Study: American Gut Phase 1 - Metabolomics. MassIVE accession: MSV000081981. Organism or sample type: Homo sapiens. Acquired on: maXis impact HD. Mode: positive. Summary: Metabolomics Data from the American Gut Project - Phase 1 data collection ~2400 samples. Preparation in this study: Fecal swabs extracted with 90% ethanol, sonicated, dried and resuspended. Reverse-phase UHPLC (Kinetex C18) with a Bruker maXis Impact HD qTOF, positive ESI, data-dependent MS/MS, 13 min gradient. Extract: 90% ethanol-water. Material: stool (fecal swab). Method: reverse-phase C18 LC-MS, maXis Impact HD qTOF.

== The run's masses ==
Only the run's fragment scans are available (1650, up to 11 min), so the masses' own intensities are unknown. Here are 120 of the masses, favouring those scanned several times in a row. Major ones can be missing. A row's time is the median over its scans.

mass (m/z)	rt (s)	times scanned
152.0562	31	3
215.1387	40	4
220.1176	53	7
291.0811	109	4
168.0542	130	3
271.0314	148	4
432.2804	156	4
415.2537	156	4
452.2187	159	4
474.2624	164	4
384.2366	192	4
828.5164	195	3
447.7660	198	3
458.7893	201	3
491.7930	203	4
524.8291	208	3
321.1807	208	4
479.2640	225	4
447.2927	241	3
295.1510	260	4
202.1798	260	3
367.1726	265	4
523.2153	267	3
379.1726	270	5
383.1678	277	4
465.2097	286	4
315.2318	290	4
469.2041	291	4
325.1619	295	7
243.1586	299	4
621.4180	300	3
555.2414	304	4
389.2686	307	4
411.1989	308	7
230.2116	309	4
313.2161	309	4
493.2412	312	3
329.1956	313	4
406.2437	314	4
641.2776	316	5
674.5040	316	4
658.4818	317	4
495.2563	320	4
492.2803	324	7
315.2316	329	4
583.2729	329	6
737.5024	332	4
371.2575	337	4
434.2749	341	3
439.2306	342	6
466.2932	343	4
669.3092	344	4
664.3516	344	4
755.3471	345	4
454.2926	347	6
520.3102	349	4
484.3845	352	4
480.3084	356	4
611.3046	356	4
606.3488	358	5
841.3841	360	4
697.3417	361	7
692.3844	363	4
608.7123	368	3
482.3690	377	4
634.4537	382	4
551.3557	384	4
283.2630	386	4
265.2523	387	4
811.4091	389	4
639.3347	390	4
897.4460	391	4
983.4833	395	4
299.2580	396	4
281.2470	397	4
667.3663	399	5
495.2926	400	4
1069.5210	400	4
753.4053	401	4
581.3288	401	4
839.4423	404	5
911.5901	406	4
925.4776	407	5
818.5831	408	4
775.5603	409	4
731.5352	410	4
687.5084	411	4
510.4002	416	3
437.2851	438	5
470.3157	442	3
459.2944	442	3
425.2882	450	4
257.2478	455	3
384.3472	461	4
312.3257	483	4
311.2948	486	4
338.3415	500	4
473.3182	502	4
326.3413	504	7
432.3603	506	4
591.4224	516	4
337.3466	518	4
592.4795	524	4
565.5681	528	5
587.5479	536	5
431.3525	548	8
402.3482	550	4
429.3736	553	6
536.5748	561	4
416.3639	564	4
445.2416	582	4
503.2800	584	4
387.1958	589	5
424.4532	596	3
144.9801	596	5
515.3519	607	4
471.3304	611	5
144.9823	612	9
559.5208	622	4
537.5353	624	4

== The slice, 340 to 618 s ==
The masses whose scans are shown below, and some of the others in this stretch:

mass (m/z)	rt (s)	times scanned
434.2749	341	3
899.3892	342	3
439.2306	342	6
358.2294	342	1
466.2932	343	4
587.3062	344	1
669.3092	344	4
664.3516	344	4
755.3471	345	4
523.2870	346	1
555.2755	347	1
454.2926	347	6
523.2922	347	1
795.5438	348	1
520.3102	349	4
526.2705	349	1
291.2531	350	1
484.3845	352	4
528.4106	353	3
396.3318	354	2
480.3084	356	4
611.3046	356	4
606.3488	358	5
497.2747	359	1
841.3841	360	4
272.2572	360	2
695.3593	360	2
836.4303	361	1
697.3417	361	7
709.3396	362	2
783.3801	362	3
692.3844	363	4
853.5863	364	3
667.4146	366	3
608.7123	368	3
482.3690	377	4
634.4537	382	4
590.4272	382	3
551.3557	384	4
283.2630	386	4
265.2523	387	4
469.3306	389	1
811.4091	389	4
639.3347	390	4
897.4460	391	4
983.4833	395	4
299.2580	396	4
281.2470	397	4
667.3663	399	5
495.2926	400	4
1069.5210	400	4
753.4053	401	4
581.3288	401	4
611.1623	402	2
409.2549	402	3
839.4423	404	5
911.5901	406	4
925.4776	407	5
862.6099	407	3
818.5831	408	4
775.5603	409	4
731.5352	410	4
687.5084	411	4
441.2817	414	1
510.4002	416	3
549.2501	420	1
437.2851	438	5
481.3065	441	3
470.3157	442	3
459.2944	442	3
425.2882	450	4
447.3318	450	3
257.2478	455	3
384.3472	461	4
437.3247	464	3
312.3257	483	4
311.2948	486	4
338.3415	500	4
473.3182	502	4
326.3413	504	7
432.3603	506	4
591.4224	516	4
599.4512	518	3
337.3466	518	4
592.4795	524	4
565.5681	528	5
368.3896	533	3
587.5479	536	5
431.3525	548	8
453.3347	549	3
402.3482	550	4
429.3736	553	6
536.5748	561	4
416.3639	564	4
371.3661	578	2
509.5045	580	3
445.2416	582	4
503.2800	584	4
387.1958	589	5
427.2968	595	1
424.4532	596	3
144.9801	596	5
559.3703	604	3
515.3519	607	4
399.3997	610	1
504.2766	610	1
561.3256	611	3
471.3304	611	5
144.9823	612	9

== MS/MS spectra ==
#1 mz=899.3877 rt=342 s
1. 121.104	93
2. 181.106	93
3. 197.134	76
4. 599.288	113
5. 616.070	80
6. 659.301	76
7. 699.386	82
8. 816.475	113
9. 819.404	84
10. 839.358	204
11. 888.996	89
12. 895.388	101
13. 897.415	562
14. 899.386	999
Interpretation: Ion formula probably C41H64NaO20+. A better scan would help confirm this.

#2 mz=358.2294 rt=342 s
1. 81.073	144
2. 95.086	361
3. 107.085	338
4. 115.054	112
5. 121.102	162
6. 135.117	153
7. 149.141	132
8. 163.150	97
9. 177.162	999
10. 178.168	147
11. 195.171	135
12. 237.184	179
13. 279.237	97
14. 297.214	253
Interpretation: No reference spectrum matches. No confident formula. Low-mass fragments fit 135.117 C10H15+, 115.054 C9H7+, 107.085 C8H11+, 95.086 C7H11+.

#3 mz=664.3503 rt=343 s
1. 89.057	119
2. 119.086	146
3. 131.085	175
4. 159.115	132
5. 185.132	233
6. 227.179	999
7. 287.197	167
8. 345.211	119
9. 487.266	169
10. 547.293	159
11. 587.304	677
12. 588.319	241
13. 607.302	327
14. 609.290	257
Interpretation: Ion formula probably C31H54NO14+. Another ion of the same compound would help confirm this.
Peak formulas, by exact mass:
119.086 = C9H11+
131.085 = C10H11+
185.132 = C14H17+
227.179 = C17H23+
487.266 = C28H39O7+
547.293 = C23H47O14+
587.304 = C29H47O12+ (loss of C2H7NO2)
588.319 = C25H50NO14+ (loss of C6H4)

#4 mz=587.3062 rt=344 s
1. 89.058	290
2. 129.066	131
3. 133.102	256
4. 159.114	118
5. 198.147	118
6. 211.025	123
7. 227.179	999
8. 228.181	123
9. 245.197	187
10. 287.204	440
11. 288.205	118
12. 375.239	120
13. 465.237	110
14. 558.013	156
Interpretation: Ion formula probably C29H47O12+. A better scan would help confirm this. Much of the strong signal is not assigned to this ion.

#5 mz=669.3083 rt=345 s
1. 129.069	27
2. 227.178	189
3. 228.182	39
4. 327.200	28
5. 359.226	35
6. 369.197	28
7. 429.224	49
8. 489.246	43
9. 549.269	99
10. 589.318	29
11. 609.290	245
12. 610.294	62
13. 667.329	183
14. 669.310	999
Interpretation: Ion formula probably C31H50NaO14+.
Peak formulas, by exact mass:
227.178 = C17H23+
327.200 = C14H31O8+
429.224 = C23H34NaO6+
489.246 = C25H38NaO8+
669.310 = C31H50NaO14+ (precursor)

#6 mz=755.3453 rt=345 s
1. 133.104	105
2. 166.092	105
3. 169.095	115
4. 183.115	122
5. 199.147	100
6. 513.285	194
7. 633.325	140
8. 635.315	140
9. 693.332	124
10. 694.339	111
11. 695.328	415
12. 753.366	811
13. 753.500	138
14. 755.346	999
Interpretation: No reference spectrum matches. No confident formula.

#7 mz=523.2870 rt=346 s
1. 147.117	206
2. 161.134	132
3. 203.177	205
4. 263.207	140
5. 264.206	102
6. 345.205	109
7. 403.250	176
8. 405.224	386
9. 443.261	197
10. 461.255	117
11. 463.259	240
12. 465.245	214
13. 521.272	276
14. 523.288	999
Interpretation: Ion formula probably C26H44NaO9+.

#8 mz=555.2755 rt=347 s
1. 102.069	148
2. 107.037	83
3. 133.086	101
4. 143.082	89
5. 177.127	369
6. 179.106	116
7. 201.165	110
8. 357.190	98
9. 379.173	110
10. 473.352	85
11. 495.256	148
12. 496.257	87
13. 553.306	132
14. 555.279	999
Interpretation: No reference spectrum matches. No confident formula. Mass differences fit C2H4O2 to 495.256. Low-mass fragments fit 133.086 C6H13O3+. Possible markers: 133.086 (polyethylene glycol unit).

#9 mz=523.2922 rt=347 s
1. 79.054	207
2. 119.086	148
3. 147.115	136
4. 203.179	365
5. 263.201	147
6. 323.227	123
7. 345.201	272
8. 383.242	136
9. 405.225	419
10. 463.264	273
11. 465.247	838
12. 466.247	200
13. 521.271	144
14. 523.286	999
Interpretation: Ion formula probably C28H43O9+. A better scan would help confirm this.
Peak formulas, by exact mass:
79.054 = C6H7+
119.086 = C9H11+
203.179 = C15H23+
263.201 = C17H27O2+
383.242 = C21H35O6+
405.225 = C23H33O6+
465.247 = C25H37O8+ (loss of C3H6O)
523.286 = C28H43O9+ (precursor)

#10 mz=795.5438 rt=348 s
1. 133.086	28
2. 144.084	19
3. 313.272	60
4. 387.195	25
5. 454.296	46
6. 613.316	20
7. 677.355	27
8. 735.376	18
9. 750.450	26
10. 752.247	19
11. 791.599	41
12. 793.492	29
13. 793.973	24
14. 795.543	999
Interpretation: Ion formula probably C39H80NaO14+. Another ion of the same compound would help confirm this.

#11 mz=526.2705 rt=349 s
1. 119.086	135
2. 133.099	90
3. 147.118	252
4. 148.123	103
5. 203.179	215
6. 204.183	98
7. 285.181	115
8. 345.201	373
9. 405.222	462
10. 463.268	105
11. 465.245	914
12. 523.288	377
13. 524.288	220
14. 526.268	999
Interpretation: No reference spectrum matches. No confident formula. Low-mass fragments fit 119.086 C9H11+.

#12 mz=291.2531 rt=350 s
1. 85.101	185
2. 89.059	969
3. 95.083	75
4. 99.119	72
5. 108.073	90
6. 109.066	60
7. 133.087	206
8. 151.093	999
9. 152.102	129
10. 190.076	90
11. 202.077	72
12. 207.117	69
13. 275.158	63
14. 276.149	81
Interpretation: Composition C16H35O4+; not identified further. A better scan would help confirm this.

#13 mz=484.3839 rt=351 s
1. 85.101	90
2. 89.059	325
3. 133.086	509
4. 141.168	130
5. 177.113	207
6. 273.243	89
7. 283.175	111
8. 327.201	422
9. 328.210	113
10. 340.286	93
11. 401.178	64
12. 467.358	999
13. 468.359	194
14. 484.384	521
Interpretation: [M+NH4]+ of C24H50O8; a weak lead is CCCCCCCCCCOCCOCCOCCOCCOCCOCCOCCO or something close to it.
Peak formulas, by exact mass:
85.101 = C6H13+
89.059 = C4H9O2+
133.086 = C6H13O3+
177.113 = C8H17O4+
283.175 = C12H27O7+
327.201 = C14H31O8+
467.358 = C24H51O8+ (loss of NH3)
484.384 = C24H54NO8+ (precursor)

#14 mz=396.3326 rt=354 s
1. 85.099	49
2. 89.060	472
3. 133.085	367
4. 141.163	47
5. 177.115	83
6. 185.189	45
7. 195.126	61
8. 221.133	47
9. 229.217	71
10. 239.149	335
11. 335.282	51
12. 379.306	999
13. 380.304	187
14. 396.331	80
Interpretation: [M+NH4]+ of C20H42O6; a weak lead is 2-[2-[2-[2-(2-decoxyethoxy)ethoxy]ethoxy]ethoxy]ethanol, CCCCCCCCCCOCCOCCOCCOCCOCCO or something close to it.
Candidates for C20H42O6 [M+NH4]+, with the chance of each:
2-[2-[2-[2-(2-decoxyethoxy)ethoxy]ethoxy]ethoxy]ethanol, CCCCCCCCCCOCCOCCOCCOCCOCCO, p=0.35
CC(C)CCCCCCCOCCOCCOCCOCCOCCO, p=0.11
CCCCCCC(C)CCOCCOCCOCCOCCOCCO, p=0.05
CCCCC(C)CCCCOCCOCCOCCOCCOCCO, p=0.05
CCCCCCCC(C)COCCOCCOCCOCCOCCO, p=0.05
none of these, p=0.39
Peak formulas, by exact mass:
89.060 = C4H9O2+
133.085 = C6H13O3+
141.163 = C10H21+
185.189 = C12H25O+
239.149 = C10H23O6+
379.306 = C20H43O6+ (loss of NH3)
396.331 = C20H46NO6+ (precursor)

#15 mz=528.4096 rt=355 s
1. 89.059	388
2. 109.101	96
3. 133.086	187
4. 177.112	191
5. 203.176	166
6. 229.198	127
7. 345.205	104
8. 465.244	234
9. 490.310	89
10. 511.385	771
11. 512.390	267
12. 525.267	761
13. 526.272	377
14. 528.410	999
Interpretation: Likely formula C26H54O9 ([M+NH4]+, ion C26H58NO9+).

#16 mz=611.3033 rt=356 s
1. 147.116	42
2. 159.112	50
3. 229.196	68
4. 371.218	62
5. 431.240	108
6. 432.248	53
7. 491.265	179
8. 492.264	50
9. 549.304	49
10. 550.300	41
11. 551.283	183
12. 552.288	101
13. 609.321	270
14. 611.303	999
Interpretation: Ion formula probably C29H48NaO12+. A better scan would help confirm this.
Peak formulas, by exact mass:
147.116 = C11H15+
371.218 = C21H32NaO4+
431.240 = C23H36NaO6+
432.248 = C23H37NaO6+•
491.265 = C27H39O8+
549.304 = C28H46NaO9+ (loss of CH2O3)
550.300 = C26H46O12+•
551.283 = C27H44NaO10+ (loss of C2H4O2)
552.288 = C27H45NaO10+•
611.303 = C29H48NaO12+ (precursor)

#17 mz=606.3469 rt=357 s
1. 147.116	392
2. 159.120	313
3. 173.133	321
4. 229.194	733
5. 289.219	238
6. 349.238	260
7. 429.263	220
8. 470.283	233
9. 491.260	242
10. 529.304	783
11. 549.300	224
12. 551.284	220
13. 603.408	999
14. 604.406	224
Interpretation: Ion formula probably C29H52NO12+. A better scan would help confirm this.

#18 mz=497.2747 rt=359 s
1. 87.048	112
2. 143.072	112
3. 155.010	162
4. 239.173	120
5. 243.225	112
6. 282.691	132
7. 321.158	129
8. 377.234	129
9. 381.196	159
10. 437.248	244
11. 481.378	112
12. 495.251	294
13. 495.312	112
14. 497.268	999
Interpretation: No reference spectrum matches. No confident formula.

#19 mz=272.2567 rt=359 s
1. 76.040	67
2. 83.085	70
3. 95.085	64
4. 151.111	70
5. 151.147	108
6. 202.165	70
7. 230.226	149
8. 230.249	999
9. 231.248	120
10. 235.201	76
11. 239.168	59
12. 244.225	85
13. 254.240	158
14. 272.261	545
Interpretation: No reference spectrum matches. No confident formula. Low-mass fragments fit 83.085 C6H11+.

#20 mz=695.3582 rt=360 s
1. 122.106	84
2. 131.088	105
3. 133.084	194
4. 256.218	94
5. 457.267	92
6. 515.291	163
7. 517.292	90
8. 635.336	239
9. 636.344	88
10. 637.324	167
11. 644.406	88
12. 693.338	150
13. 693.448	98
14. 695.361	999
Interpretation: Ion formula probably C34H56NaO13+. A better scan would help confirm this.

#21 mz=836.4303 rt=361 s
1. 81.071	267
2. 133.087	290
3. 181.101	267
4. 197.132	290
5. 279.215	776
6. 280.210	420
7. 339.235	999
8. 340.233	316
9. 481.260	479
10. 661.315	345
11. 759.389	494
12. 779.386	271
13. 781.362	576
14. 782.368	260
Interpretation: Ion formula probably C39H66NO18+. A better scan would help confirm this.
Peak formulas, by exact mass:
133.087 = C9H11N+•
181.101 = C14H13+
197.132 = C15H17+
279.215 = C14H31O5+
280.210 = C13H30NO5+
339.235 = C16H35O7+
340.233 = C15H34NO7+
759.389 = C33H61NO18+•

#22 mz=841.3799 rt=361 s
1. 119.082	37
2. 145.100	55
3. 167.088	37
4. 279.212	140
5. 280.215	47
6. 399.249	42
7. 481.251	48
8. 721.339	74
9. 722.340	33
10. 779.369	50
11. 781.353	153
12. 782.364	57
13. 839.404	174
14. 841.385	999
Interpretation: Ion formula probably C39H62NaO18+. Another ion of the same compound would help confirm this.

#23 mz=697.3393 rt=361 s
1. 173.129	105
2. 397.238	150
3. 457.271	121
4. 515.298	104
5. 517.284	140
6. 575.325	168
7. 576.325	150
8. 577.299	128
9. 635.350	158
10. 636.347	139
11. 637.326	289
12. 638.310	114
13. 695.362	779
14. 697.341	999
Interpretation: Ion formula probably C33H54NaO14+. A better scan would help confirm this.

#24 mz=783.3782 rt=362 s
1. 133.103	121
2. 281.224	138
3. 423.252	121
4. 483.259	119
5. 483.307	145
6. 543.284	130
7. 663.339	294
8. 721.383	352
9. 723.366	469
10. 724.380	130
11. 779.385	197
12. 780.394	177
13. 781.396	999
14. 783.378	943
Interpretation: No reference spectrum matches. No confident formula.

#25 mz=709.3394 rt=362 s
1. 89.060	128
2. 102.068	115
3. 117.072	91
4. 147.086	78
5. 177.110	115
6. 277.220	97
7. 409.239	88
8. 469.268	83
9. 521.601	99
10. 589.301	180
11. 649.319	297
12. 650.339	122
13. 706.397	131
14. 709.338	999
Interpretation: Ion formula probably C34H54NaO14+. A better scan would help confirm this.

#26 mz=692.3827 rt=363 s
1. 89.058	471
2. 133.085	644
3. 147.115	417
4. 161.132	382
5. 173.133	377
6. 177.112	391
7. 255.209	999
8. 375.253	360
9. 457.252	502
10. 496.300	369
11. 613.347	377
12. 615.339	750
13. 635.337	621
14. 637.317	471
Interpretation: Ion formula probably C33H58NO14+. A better scan would help confirm this.
Peak formulas, by exact mass:
133.085 = C6H13O3+
161.132 = C12H17+
173.133 = C13H17+
177.112 = C8H17O4+
255.209 = C19H27+
375.253 = C23H35O4+
496.300 = C27H44O8+•
613.347 = C31H51NO11+•
615.339 = C31H51O12+ (loss of C2H7NO2)

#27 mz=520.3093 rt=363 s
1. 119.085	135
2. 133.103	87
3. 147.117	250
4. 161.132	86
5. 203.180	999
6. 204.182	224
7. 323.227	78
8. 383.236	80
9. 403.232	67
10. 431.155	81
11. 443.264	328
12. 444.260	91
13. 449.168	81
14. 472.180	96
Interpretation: Composition C25H46NO10+; not identified further. A better scan would help confirm this.
Peak formulas, by exact mass:
119.085 = C9H11+
147.117 = C11H15+
161.132 = C12H17+
203.180 = C15H23+
403.232 = C20H35O8+
443.264 = C23H39O8+ (loss of C2H7NO2)
444.260 = C22H38NO8+ (loss of C3H8O2)

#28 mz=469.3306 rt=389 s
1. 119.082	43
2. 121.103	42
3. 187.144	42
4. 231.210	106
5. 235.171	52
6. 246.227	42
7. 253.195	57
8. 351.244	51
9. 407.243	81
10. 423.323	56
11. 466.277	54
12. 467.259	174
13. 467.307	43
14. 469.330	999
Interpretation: Composition C30H45O4+; not identified further.

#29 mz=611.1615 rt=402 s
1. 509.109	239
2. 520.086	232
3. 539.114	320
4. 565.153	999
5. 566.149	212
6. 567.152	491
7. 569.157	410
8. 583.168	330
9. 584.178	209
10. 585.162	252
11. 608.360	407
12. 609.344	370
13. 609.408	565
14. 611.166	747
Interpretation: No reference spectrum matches. No confident formula. Mass differences fit CO to 583.168, CH2O2 to 565.153.

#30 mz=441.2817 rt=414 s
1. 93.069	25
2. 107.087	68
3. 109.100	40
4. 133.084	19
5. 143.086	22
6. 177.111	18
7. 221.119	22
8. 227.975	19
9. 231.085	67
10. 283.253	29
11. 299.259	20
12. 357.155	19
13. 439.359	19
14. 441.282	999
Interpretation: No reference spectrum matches. No confident formula. Low-mass fragments fit 109.100 C8H13+, 93.069 C7H9+.

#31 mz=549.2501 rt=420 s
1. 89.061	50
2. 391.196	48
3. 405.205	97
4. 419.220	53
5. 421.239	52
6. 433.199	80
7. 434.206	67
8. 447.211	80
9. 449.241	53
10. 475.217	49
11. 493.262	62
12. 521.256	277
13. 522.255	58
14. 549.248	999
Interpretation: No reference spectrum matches. No confident formula. Mass differences fit CO to 521.256.

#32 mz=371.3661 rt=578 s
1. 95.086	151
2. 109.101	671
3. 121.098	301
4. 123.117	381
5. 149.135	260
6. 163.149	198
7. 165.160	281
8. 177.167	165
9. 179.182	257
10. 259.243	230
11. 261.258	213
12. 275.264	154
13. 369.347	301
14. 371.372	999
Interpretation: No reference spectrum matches. No confident formula. Low-mass fragments fit 123.117 C9H15+, 109.101 C8H13+, 95.086 C7H11+.

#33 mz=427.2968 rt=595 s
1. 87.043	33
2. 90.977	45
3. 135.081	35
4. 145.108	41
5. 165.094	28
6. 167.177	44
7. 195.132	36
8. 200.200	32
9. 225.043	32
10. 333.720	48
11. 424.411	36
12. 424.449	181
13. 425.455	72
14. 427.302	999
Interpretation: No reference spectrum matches. No confident formula. Low-mass fragments fit 145.108 C5H13N4O+, 87.043 C4H7O2+.

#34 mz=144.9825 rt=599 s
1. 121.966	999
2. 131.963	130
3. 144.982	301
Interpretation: Ion formula probably C5H2N2NaS+. A better scan would help confirm this. Much of the strong signal is not assigned to this ion.

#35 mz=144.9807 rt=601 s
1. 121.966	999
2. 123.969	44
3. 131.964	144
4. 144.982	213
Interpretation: Reads as inorganic or metal-containing ion.

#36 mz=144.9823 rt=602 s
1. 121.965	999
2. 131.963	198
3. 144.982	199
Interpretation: Ion formula probably C5H2N2NaS+. Much of the strong signal is not assigned to this ion.

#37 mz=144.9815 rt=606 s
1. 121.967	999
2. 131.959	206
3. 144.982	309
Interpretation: Reads as inorganic or metal-containing ion.

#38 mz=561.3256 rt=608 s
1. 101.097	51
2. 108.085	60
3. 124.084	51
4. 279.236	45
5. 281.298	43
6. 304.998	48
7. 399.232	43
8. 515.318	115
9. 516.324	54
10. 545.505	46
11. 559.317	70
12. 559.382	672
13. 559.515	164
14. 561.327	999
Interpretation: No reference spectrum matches. No confident formula. Mass differences fit CH2O2 to 515.318. Low-mass fragments fit 101.097 C6H13O+.

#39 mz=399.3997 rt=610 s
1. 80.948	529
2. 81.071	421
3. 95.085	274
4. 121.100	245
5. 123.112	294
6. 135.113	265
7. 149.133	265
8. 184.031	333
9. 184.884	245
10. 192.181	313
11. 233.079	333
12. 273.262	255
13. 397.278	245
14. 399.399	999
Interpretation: Ion formula probably C29H51+. A better scan would help confirm this.

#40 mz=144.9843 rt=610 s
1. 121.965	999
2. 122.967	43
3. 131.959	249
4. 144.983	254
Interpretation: Reads as inorganic or metal-containing ion. A better scan would help confirm this.

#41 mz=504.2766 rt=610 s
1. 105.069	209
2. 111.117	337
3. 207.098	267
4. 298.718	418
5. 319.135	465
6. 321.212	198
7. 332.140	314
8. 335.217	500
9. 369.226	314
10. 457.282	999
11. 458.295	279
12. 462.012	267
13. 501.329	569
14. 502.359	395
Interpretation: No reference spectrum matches. No confident formula. Low-mass fragments fit 111.117 C8H15+, 105.069 C8H9+.

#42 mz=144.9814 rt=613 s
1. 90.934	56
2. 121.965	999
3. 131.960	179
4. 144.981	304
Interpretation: Reads as inorganic or metal-containing ion.

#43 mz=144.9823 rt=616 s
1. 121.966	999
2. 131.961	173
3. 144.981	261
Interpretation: Reads as inorganic or metal-containing ion.

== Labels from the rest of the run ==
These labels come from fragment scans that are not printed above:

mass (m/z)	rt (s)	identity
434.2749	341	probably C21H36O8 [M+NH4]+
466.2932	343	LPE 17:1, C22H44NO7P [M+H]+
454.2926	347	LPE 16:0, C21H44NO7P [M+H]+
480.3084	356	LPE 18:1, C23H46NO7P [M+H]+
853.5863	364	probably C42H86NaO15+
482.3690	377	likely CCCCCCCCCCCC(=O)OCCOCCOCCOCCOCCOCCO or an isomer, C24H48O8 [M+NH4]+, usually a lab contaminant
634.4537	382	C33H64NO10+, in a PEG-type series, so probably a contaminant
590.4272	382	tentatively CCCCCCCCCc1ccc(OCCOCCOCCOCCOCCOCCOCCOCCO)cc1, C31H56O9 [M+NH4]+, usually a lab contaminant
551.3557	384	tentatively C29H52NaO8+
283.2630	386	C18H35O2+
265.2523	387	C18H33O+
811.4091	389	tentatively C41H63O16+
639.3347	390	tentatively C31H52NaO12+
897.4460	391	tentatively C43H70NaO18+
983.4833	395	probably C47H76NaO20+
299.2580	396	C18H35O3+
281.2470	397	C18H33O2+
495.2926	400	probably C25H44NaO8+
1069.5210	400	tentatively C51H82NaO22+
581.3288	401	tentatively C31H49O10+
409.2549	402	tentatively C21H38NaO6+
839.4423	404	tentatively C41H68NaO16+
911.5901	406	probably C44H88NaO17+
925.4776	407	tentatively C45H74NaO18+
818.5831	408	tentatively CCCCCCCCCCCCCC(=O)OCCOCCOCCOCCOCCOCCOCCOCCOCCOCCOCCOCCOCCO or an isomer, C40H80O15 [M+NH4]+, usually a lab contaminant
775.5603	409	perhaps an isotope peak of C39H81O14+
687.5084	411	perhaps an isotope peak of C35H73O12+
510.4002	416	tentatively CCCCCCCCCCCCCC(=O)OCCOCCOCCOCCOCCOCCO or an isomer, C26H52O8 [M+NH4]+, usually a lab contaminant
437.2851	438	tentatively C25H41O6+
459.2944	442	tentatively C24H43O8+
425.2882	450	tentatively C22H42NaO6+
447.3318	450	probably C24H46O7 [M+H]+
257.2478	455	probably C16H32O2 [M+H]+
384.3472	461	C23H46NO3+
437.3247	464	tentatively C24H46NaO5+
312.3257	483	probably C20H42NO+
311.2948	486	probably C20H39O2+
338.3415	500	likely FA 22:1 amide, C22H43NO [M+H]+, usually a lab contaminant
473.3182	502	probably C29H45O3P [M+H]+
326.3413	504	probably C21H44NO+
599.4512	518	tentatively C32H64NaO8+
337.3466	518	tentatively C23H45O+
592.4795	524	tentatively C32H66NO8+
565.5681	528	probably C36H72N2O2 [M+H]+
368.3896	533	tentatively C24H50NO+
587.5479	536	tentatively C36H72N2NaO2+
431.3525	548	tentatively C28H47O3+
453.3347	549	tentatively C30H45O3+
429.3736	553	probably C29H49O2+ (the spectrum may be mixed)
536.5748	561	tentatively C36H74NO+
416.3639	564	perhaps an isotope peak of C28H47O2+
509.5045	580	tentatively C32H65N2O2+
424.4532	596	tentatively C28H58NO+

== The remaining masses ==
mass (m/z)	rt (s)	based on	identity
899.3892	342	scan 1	tentatively C41H64NaO20+
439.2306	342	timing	probably [M+Na]+ of the molecule that gives 434.2749 (C21H36O8)
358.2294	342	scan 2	no label
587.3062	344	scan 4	tentatively C29H47O12+ (the spectrum may be mixed)
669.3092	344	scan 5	tentatively C31H50NaO14+
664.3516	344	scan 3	tentatively C31H54NO14+
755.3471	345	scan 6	no label
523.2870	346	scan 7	tentatively C26H44NaO9+
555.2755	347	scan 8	no label
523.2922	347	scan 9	tentatively C28H43O9+
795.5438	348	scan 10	tentatively C39H80NaO14+
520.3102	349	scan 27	probably C25H46NO10+
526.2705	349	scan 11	no label
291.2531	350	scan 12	probably C16H35O4+
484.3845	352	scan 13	tentatively CCCCCCCCCCOCCOCCOCCOCCOCCOCCOCCO or an isomer, C24H50O8 [M+NH4]+, usually a lab contaminant
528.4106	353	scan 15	probably C26H54O9 [M+NH4]+
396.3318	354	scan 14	tentatively 2-[2-[2-[2-(2-decoxyethoxy)ethoxy]ethoxy]ethoxy]ethanol or an isomer, C20H42O6 [M+NH4]+, usually a lab contaminant
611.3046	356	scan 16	tentatively C29H48NaO12+
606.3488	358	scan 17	tentatively C29H52NO12+
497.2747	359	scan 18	no label
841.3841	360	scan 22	tentatively C39H62NaO18+
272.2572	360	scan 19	no label
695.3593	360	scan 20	tentatively C34H56NaO13+
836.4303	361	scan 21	tentatively C39H66NO18+
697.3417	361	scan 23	tentatively C33H54NaO14+
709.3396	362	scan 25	tentatively C34H54NaO14+
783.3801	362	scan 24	no label
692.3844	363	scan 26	tentatively C33H58NO14+
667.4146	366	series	probably an ethoxylated polymer, one of a series with steps of C2H4O
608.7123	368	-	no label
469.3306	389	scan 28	probably C30H45O4+
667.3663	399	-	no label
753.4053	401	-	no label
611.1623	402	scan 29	no label
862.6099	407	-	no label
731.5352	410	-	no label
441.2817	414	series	probably an ethoxylated polymer, one of a series with steps of C2H4O
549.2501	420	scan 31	no label
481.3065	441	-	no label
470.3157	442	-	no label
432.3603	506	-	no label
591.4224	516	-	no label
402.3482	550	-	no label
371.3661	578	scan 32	no label
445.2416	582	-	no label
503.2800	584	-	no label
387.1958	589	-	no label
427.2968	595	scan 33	no label
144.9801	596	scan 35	probably an inorganic or metal-containing ion
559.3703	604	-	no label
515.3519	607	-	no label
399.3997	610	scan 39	tentatively C29H51+
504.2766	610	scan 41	no label
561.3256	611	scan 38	no label
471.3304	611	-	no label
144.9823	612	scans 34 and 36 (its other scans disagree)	tentatively C5H2N2NaS+ (the spectrum may be mixed)

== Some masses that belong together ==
- At 341 s, 2 masses probably come from one molecule, C21H36O8: 434.2749 [M+NH4]+ and 439.2306 [M+Na]+.